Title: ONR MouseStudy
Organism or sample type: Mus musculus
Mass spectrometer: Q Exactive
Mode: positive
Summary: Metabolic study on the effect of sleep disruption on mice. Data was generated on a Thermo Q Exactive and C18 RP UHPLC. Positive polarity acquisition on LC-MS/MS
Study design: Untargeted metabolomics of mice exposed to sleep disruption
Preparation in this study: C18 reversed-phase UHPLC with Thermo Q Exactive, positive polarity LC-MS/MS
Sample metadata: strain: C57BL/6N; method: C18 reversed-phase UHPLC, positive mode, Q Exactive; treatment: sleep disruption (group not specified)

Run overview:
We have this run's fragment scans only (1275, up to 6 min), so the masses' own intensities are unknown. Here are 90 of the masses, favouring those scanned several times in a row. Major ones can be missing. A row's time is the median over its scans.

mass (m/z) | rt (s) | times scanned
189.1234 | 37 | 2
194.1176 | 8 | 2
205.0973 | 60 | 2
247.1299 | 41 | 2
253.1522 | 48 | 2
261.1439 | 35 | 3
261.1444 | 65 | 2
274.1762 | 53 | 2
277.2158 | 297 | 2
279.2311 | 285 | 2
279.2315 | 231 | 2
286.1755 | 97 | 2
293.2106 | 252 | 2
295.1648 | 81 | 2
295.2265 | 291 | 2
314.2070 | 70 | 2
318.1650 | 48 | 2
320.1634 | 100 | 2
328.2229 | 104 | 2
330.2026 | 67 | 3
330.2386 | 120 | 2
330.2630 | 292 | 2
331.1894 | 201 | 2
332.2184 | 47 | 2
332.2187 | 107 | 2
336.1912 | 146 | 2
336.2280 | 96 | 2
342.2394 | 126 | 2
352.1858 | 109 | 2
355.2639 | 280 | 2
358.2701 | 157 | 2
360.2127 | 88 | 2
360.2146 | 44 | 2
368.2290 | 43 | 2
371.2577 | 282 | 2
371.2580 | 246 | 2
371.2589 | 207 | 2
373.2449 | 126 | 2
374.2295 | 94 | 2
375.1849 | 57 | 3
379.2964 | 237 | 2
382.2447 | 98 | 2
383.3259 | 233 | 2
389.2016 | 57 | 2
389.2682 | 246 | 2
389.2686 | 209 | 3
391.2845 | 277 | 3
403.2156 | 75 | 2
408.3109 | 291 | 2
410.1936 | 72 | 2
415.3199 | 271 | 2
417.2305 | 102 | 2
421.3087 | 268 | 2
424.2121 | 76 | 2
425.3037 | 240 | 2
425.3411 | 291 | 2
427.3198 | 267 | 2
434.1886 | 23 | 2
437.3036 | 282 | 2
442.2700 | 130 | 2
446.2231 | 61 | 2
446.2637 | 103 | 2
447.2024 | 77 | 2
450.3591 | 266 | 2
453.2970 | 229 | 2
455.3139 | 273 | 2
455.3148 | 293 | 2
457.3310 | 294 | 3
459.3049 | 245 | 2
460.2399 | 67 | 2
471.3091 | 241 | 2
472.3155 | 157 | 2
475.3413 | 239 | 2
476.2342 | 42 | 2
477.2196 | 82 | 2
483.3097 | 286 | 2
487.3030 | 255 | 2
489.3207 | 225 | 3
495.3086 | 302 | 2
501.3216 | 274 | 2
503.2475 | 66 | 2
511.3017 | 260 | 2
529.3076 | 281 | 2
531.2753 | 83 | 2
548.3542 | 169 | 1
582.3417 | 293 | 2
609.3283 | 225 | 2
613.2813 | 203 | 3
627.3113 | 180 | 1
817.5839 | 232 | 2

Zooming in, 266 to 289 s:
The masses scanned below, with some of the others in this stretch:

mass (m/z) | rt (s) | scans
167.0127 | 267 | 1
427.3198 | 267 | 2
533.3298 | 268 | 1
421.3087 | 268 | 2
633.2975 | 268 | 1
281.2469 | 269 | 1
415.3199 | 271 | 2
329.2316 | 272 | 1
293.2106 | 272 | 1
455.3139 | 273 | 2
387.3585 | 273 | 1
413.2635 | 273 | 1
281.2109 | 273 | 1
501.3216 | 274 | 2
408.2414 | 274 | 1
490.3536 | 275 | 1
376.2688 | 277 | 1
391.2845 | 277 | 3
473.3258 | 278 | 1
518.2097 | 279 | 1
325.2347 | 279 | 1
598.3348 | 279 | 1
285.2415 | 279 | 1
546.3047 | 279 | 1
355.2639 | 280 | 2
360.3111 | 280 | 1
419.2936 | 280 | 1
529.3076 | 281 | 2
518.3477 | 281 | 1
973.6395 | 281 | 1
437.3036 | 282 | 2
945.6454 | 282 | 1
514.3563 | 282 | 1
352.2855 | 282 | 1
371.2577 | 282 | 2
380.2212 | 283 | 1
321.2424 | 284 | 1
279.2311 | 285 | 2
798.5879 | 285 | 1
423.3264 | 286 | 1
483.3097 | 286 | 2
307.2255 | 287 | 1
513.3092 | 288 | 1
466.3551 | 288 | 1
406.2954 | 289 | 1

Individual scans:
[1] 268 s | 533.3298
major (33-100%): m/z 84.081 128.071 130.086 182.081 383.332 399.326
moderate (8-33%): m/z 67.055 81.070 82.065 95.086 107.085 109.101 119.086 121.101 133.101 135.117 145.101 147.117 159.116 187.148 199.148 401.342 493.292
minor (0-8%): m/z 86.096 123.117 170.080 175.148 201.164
Small ions: 159.116 C12H15+, 147.117 C11H15+, 145.101 C11H13+, 135.117 C10H15+, 133.101 C10H13+, 123.117 C9H15+, 121.101 C9H13+, 119.086 C9H11+, 109.101 C8H13+, 107.085 C8H11+, 95.086 C7H11+, 86.096 C5H12N+, 84.081 C5H10N+, 82.065 C5H8N+, 81.070 C6H9+, 67.055 C5H7+. Possible markers: 84.081 (lysine or pipecolate immonium). No confident formula. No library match.

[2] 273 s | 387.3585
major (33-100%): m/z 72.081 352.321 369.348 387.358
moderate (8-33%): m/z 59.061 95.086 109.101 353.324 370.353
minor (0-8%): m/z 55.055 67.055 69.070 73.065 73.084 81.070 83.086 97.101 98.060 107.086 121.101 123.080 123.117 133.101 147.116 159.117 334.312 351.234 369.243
Best ion formula, uncertain: C22H47N2O3+. Confidence 0.75.
Peak formulas, by exact mass:
  55.055 C4H7+
  59.061 C2H7N2+
  67.055 C5H7+
  69.070 C5H9+
  72.081 C4H10N+
  73.065 C4H9O+
  81.070 C6H9+
  83.086 C6H11+
  95.086 C7H11+
  97.101 C7H13+
  109.101 C8H13+
  334.312 C22H40NO+ (2 H2O + NH3 lost)
  352.321 C22H42NO2+ (H2O + NH3 lost)
  369.348 C22H45N2O2+ (H2O lost)
  387.358 precursor

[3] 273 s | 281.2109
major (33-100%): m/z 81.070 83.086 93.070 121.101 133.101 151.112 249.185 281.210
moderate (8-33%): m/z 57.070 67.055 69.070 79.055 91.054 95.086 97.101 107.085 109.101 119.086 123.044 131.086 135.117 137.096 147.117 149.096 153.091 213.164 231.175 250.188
Ion formula C17H29O3+; adduct and structure open. Confidence 1.00.
Peak formulas, by exact mass:
  57.070 C4H9+
  67.055 C5H7+
  69.070 C5H9+
  79.055 C6H7+
  81.070 C6H9+
  83.086 C6H11+
  91.054 C7H7+
  93.070 C7H9+
  95.086 C7H11+
  97.101 C7H13+
  107.085 C8H11+
  109.101 C8H13+
  119.086 C9H11+
  121.101 C9H13+
  123.044 C7H7O2+
  131.086 C10H11+
  133.101 C10H13+
  135.117 C10H15+
  137.096 C9H13O+
  147.117 C11H15+
  149.096 C10H13O+
  151.112 C10H15O+
  153.091 C9H13O2+
  213.164 C16H21+
  231.175 C16H23O+
  249.185 C16H25O2+ (CH4O lost)
  281.210 precursor

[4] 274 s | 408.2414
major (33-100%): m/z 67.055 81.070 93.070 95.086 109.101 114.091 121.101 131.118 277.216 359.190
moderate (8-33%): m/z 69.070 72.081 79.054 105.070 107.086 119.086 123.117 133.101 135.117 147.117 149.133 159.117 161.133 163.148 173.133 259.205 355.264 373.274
Best ion formula, uncertain: C19H38NO6S+. Confidence 0.79.
Peak formulas, by exact mass:
  67.055 C5H7+
  69.070 C5H9+
  79.054 C6H7+
  81.070 C6H9+
  93.070 C7H9+
  95.086 C7H11+
  105.070 C8H9+
  107.086 C8H11+
  109.101 C8H13+
  119.086 C9H11+
  121.101 C9H13+
  123.117 C9H15+
  133.101 C10H13+
  135.117 C10H15+
  147.117 C11H15+
  149.133 C11H17+
  159.117 C12H15+
  161.133 C12H17+
  163.148 C12H19+
  173.133 C13H17+
  259.205 C18H27O+
  277.216 C18H29O2+
  359.190 C18H31O5S+

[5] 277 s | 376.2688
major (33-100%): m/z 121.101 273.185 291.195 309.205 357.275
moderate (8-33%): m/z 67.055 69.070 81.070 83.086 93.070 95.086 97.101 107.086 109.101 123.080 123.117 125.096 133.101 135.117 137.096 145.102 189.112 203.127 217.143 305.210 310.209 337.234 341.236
Likely formula C19H34O6 ([M+NH4]+, ion C19H38NO6+). Confidence 0.97.
Peak formulas, by exact mass:
  67.055 C5H7+
  69.070 C5H9+
  81.070 C6H9+
  83.086 C6H11+
  93.070 C7H9+
  95.086 C7H11+
  97.101 C7H13+
  107.086 C8H11+
  109.101 C8H13+
  121.101 C9H13+
  123.080 C8H11O+
  123.117 C9H15+
  125.096 C8H13O+
  133.101 C10H13+
  135.117 C10H15+
  137.096 C9H13O+
  145.102 C11H13+
  189.112 C9H17O4+
  203.127 C10H19O4+
  217.143 C11H21O4+
  273.185 C18H25O2+
  291.195 C18H27O3+
  305.210 C19H29O3+
  309.205 C18H29O4+

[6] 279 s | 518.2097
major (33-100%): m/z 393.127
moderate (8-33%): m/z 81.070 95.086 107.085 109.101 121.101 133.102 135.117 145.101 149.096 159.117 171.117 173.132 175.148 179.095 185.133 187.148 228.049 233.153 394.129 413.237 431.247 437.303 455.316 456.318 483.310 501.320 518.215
Small ions: 173.132 C13H17+, 171.117 C13H15+, 159.117 C12H15+, 149.096 C10H13O+, 145.101 C11H13+, 135.117 C10H15+, 133.102 C10H13+, 121.101 C9H13+, 109.101 C8H13+, 107.085 C8H11+, 95.086 C7H11+, 81.070 C6H9+. No confident formula. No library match.

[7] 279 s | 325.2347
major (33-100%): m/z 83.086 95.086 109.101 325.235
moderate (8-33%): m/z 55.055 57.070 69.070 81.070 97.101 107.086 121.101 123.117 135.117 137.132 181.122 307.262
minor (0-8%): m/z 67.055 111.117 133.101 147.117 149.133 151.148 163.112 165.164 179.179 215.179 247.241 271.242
Best ion formula, uncertain: C17H34NaO4+. Confidence 0.76.
Peak formulas, by exact mass:
  55.055 C4H7+
  57.070 C4H9+
  67.055 C5H7+
  69.070 C5H9+
  81.070 C6H9+
  83.086 C6H11+
  95.086 C7H11+
  97.101 C7H13+
  107.086 C8H11+
  109.101 C8H13+
  111.117 C8H15+
  121.101 C9H13+
  123.117 C9H15+
  133.101 C10H13+
  135.117 C10H15+
  137.132 C10H17+
  147.117 C11H15+
  149.133 C11H17+
  151.148 C11H19+
  163.112 C11H15O+
  165.164 C12H21+
  179.179 C13H23+
  215.179 C16H23+
  325.235 precursor

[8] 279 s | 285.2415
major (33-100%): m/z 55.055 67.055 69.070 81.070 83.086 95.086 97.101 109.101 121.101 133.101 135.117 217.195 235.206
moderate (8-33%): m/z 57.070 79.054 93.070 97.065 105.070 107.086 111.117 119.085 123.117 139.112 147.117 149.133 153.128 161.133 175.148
Ion formula C17H33O3+; adduct and structure open. Confidence 1.00. Class: Fatty Acyls.
Peak formulas, by exact mass:
  55.055 C4H7+
  57.070 C4H9+
  67.055 C5H7+
  69.070 C5H9+
  79.054 C6H7+
  81.070 C6H9+
  83.086 C6H11+
  93.070 C7H9+
  95.086 C7H11+
  97.065 C6H9O+
  97.101 C7H13+
  105.070 C8H9+
  107.086 C8H11+
  109.101 C8H13+
  111.117 C8H15+
  119.085 C9H11+
  121.101 C9H13+
  123.117 C9H15+
  133.101 C10H13+
  135.117 C10H15+
  139.112 C9H15O+
  147.117 C11H15+
  149.133 C11H17+
  153.128 C10H17O+
  217.195 C16H25+
  235.206 C16H27O+

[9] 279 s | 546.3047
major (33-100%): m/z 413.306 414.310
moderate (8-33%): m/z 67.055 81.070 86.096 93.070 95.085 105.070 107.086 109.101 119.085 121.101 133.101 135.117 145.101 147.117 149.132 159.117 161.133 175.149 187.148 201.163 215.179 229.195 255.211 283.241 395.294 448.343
Small ions: 161.133 C12H17+, 159.117 C12H15+, 149.132 C11H17+, 147.117 C11H15+, 145.101 C11H13+, 135.117 C10H15+, 133.101 C10H13+, 121.101 C9H13+, 119.085 C9H11+, 109.101 C8H13+, 107.086 C8H11+, 105.070 C8H9+, 95.085 C7H11+, 93.070 C7H9+, 86.096 C5H12N+, 81.070 C6H9+, 67.055 C5H7+. No confident formula. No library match.

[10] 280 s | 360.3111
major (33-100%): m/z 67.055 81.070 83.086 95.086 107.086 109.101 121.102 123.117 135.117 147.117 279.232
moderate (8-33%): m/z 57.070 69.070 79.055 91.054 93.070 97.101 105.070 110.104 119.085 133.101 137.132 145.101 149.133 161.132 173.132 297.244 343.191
Likely formula C20H38O4 ([M+NH4]+, ion C20H42NO4+). Confidence 0.85.
Peak formulas, by exact mass:
  57.070 C4H9+
  67.055 C5H7+
  69.070 C5H9+
  79.055 C6H7+
  81.070 C6H9+
  83.086 C6H11+
  91.054 C7H7+
  93.070 C7H9+
  95.086 C7H11+
  97.101 C7H13+
  105.070 C8H9+
  107.086 C8H11+
  109.101 C8H13+
  119.085 C9H11+
  121.102 C9H13+
  123.117 C9H15+
  133.101 C10H13+
  135.117 C10H15+
  137.132 C10H17+
  145.101 C11H13+
  147.117 C11H15+
  149.133 C11H17+
  161.132 C12H17+
  173.132 C13H17+
  279.232 C18H31O2+
  297.244 C18H33O3+

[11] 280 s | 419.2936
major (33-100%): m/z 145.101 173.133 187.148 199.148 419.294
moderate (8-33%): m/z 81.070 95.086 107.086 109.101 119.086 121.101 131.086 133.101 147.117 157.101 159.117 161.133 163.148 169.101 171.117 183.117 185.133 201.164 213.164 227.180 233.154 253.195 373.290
Ion formula C29H39O2+; adduct and structure open. Confidence 0.91.
Peak formulas, by exact mass:
  81.070 C6H9+
  95.086 C7H11+
  107.086 C8H11+
  109.101 C8H13+
  119.086 C9H11+
  121.101 C9H13+
  131.086 C10H11+
  133.101 C10H13+
  145.101 C11H13+
  147.117 C11H15+
  157.101 C12H13+
  159.117 C12H15+
  161.133 C12H17+
  163.148 C12H19+
  169.101 C13H13+
  171.117 C13H15+
  173.133 C13H17+
  183.117 C14H15+
  185.133 C14H17+
  187.148 C14H19+
  199.148 C15H19+
  201.164 C15H21+
  213.164 C16H21+
  227.180 C17H23+
  233.154 C15H21O2+
  253.195 C19H25+
  373.290 C28H37+ (CH2O2 lost)
  419.294 precursor

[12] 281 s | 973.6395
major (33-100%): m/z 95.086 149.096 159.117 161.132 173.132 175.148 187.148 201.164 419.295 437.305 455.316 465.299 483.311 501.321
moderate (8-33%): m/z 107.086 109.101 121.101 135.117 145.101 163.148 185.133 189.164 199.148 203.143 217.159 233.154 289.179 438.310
Small ions: 173.132 C13H17+, 163.148 C12H19+, 161.132 C12H17+, 159.117 C12H15+, 145.101 C11H13+, 135.117 C10H15+, 121.101 C9H13+, 109.101 C8H13+, 107.086 C8H11+, 95.086 C7H11+. No confident formula. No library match.

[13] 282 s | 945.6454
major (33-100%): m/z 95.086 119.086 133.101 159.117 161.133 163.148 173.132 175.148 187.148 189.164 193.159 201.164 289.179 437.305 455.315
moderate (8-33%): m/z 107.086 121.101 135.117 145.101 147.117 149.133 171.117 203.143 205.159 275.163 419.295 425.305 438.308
Ion formula C58H89O10+; adduct and structure open. Confidence 0.93. Class: Prenol lipids. Another ion of the same compound would help confirm this.
Peak formulas, by exact mass:
  95.086 C7H11+
  107.086 C8H11+
  119.086 C9H11+
  121.101 C9H13+
  133.101 C10H13+
  135.117 C10H15+
  145.101 C11H13+
  147.117 C11H15+
  149.133 C11H17+
  159.117 C12H15+
  161.133 C12H17+
  163.148 C12H19+
  171.117 C13H15+
  173.132 C13H17+
  175.148 C13H19+
  187.148 C14H19+
  189.164 C14H21+
  193.159 C13H21O+
  201.164 C15H21+
  203.143 C14H19O+
  205.159 C14H21O+
  275.163 C17H23O3+
  289.179 C18H25O3+
  419.295 C29H39O2+
  425.305 C28H41O3+
  437.305 C29H41O3+
  455.315 C29H43O4+

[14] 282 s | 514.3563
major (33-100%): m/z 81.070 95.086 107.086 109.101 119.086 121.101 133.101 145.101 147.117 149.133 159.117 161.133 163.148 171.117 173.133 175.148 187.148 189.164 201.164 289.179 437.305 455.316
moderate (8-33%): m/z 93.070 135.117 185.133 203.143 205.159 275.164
Small ions: 173.133 C13H17+, 171.117 C13H15+, 163.148 C12H19+, 161.133 C12H17+, 159.117 C12H15+, 149.133 C11H17+, 147.117 C11H15+, 145.101 C11H13+, 135.117 C10H15+, 133.101 C10H13+, 121.101 C9H13+, 119.086 C9H11+, 109.101 C8H13+, 107.086 C8H11+, 95.086 C7H11+, 93.070 C7H9+, 81.070 C6H9+. No confident formula. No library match.

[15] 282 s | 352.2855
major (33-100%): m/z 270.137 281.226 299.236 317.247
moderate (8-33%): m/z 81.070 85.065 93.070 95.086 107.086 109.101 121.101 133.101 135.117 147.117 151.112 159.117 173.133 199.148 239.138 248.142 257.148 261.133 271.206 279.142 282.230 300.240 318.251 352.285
Likely formula C21H34O3 ([M+NH4]+, ion C21H38NO3+). Confidence 0.88. Class: Steroids and steroid derivatives.
Ranked candidates for C21H34O3 [M+NH4]+:
  5alpha-pregnan-3alpha,11beta-diol-20-one, CC(=O)C1CCC2C3CCC4CC(O)CCC4(C)C3C(O)CC12C, p=0.14
  CC(=O)C1CCC2C3CC(O)C4CC(O)CCC4(C)C3CCC12C, p=0.10
  3alpha,12alpha-Dihydroxy-5beta-pregnan-20-one, CC(=O)C1CCC2C3CCC4CC(O)CCC4(C)C3CC(O)C12C, p=0.04
  CC(=O)C1(O)CCC2C3CCC4CC(O)CCC4(C)C3CCC21C, p=0.04
  other, p=0.68
Peak formulas, by exact mass:
  81.070 C6H9+
  85.065 C5H9O+
  93.070 C7H9+
  95.086 C7H11+
  107.086 C8H11+
  109.101 C8H13+
  121.101 C9H13+
  133.101 C10H13+
  135.117 C10H15+
  147.117 C11H15+
  151.112 C10H15O+
  159.117 C12H15+
  173.133 C13H17+
  271.206 C19H27O+
  281.226 C21H29+
  299.236 C21H31O+ (2 H2O + NH3 lost)
  317.247 C21H33O2+ (H2O + NH3 lost)
  352.285 precursor

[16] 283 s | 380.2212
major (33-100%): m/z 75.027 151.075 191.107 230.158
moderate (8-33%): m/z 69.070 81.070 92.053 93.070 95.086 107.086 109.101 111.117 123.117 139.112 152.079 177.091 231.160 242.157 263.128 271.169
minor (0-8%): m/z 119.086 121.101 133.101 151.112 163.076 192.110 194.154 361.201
Small ions: 133.101 C10H13+, 123.117 C9H15+, 121.101 C9H13+, 119.086 C9H11+, 111.117 C8H15+, 109.101 C8H13+, 107.086 C8H11+, 95.086 C7H11+, 93.070 C7H9+, 81.070 C6H9+, 69.070 C5H9+. Tentative formulas, best first: C16H34N3O5S+ 0.37. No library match.

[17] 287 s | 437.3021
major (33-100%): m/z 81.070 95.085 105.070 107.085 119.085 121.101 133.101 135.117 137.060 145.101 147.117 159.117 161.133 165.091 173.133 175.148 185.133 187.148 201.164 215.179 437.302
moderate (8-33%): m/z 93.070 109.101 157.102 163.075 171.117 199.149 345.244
Small ions: 173.133 C13H17+, 171.117 C13H15+, 161.133 C12H17+, 159.117 C12H15+, 157.102 C12H13+, 147.117 C11H15+, 145.101 C11H13+, 135.117 C10H15+, 133.101 C10H13+, 121.101 C9H13+, 119.085 C9H11+, 109.101 C8H13+, 107.085 C8H11+, 105.070 C8H9+, 95.085 C7H11+, 93.070 C7H9+, 81.070 C6H9+. Tentative formulas, best first: C24H41N2O5+ 0.26. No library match.

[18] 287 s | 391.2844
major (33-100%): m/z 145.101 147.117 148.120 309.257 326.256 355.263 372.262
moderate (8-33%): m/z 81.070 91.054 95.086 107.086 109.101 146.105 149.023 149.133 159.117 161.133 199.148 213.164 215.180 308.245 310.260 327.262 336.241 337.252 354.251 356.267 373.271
Ion formula C24H39O4+; adduct and structure open.

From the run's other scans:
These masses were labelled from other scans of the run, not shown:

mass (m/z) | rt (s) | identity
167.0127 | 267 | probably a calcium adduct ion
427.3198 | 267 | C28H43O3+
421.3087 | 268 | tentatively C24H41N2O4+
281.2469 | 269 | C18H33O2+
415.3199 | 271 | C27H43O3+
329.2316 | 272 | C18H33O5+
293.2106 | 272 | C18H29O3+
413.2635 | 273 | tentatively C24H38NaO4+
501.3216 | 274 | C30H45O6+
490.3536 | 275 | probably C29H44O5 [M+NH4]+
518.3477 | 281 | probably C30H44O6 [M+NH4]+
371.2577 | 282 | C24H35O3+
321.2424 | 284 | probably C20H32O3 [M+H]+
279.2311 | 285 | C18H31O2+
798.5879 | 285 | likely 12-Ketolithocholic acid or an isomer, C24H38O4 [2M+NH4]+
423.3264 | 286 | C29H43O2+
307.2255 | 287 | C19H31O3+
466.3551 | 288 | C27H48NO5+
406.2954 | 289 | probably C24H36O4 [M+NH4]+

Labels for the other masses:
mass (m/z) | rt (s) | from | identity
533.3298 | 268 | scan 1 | unassigned
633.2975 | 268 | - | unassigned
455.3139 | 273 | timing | probably [M+H-H2O]+ of the molecule that gives 490.3536 (C29H44O5)
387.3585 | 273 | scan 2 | tentatively C22H47N2O3+
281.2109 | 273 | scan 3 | C17H29O3+
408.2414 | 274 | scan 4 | tentatively C19H38NO6S+
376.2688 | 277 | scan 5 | probably C19H34O6 [M+NH4]+
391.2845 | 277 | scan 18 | probably C24H39O4+
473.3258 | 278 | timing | probably [M+H]+ of the molecule that gives 490.3536 (C29H44O5)
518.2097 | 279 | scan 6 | unassigned
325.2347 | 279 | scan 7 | tentatively C17H34NaO4+
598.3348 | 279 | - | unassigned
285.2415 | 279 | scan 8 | C17H33O3+
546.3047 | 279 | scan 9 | unassigned
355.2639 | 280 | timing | probably [M+H-2H2O]+ of the molecule that gives 798.5879 (likely 12-Ketolithocholic acid or an isomer)
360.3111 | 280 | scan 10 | probably C20H38O4 [M+NH4]+
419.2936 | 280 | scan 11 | C29H39O2+
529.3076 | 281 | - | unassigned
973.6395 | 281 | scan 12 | unassigned
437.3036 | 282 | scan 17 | unassigned
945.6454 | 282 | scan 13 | probably C58H89O10+
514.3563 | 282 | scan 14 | unassigned
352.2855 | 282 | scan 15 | probably C21H34O3 [M+NH4]+
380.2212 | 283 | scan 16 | unassigned
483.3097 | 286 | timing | probably [M+H-H2O]+ of the molecule that gives 518.3477 (C30H44O6)
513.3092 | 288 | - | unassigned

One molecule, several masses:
- At 275 s, 3 masses probably come from one molecule, C29H44O5: 490.3536 [M+NH4]+, 473.3258 [M+H]+ and 455.3139 [M+H-H2O]+.
- At 281 s, 2 masses probably come from one molecule, C30H44O6: 518.3477 [M+NH4]+ and 483.3097 [M+H-H2O]+.
- At 285 s, 2 masses probably come from one molecule, likely 12-Ketolithocholic acid or an isomer (C24H38O4): 798.5879 [2M+NH4]+ and 355.2639 [M+H-2H2O]+.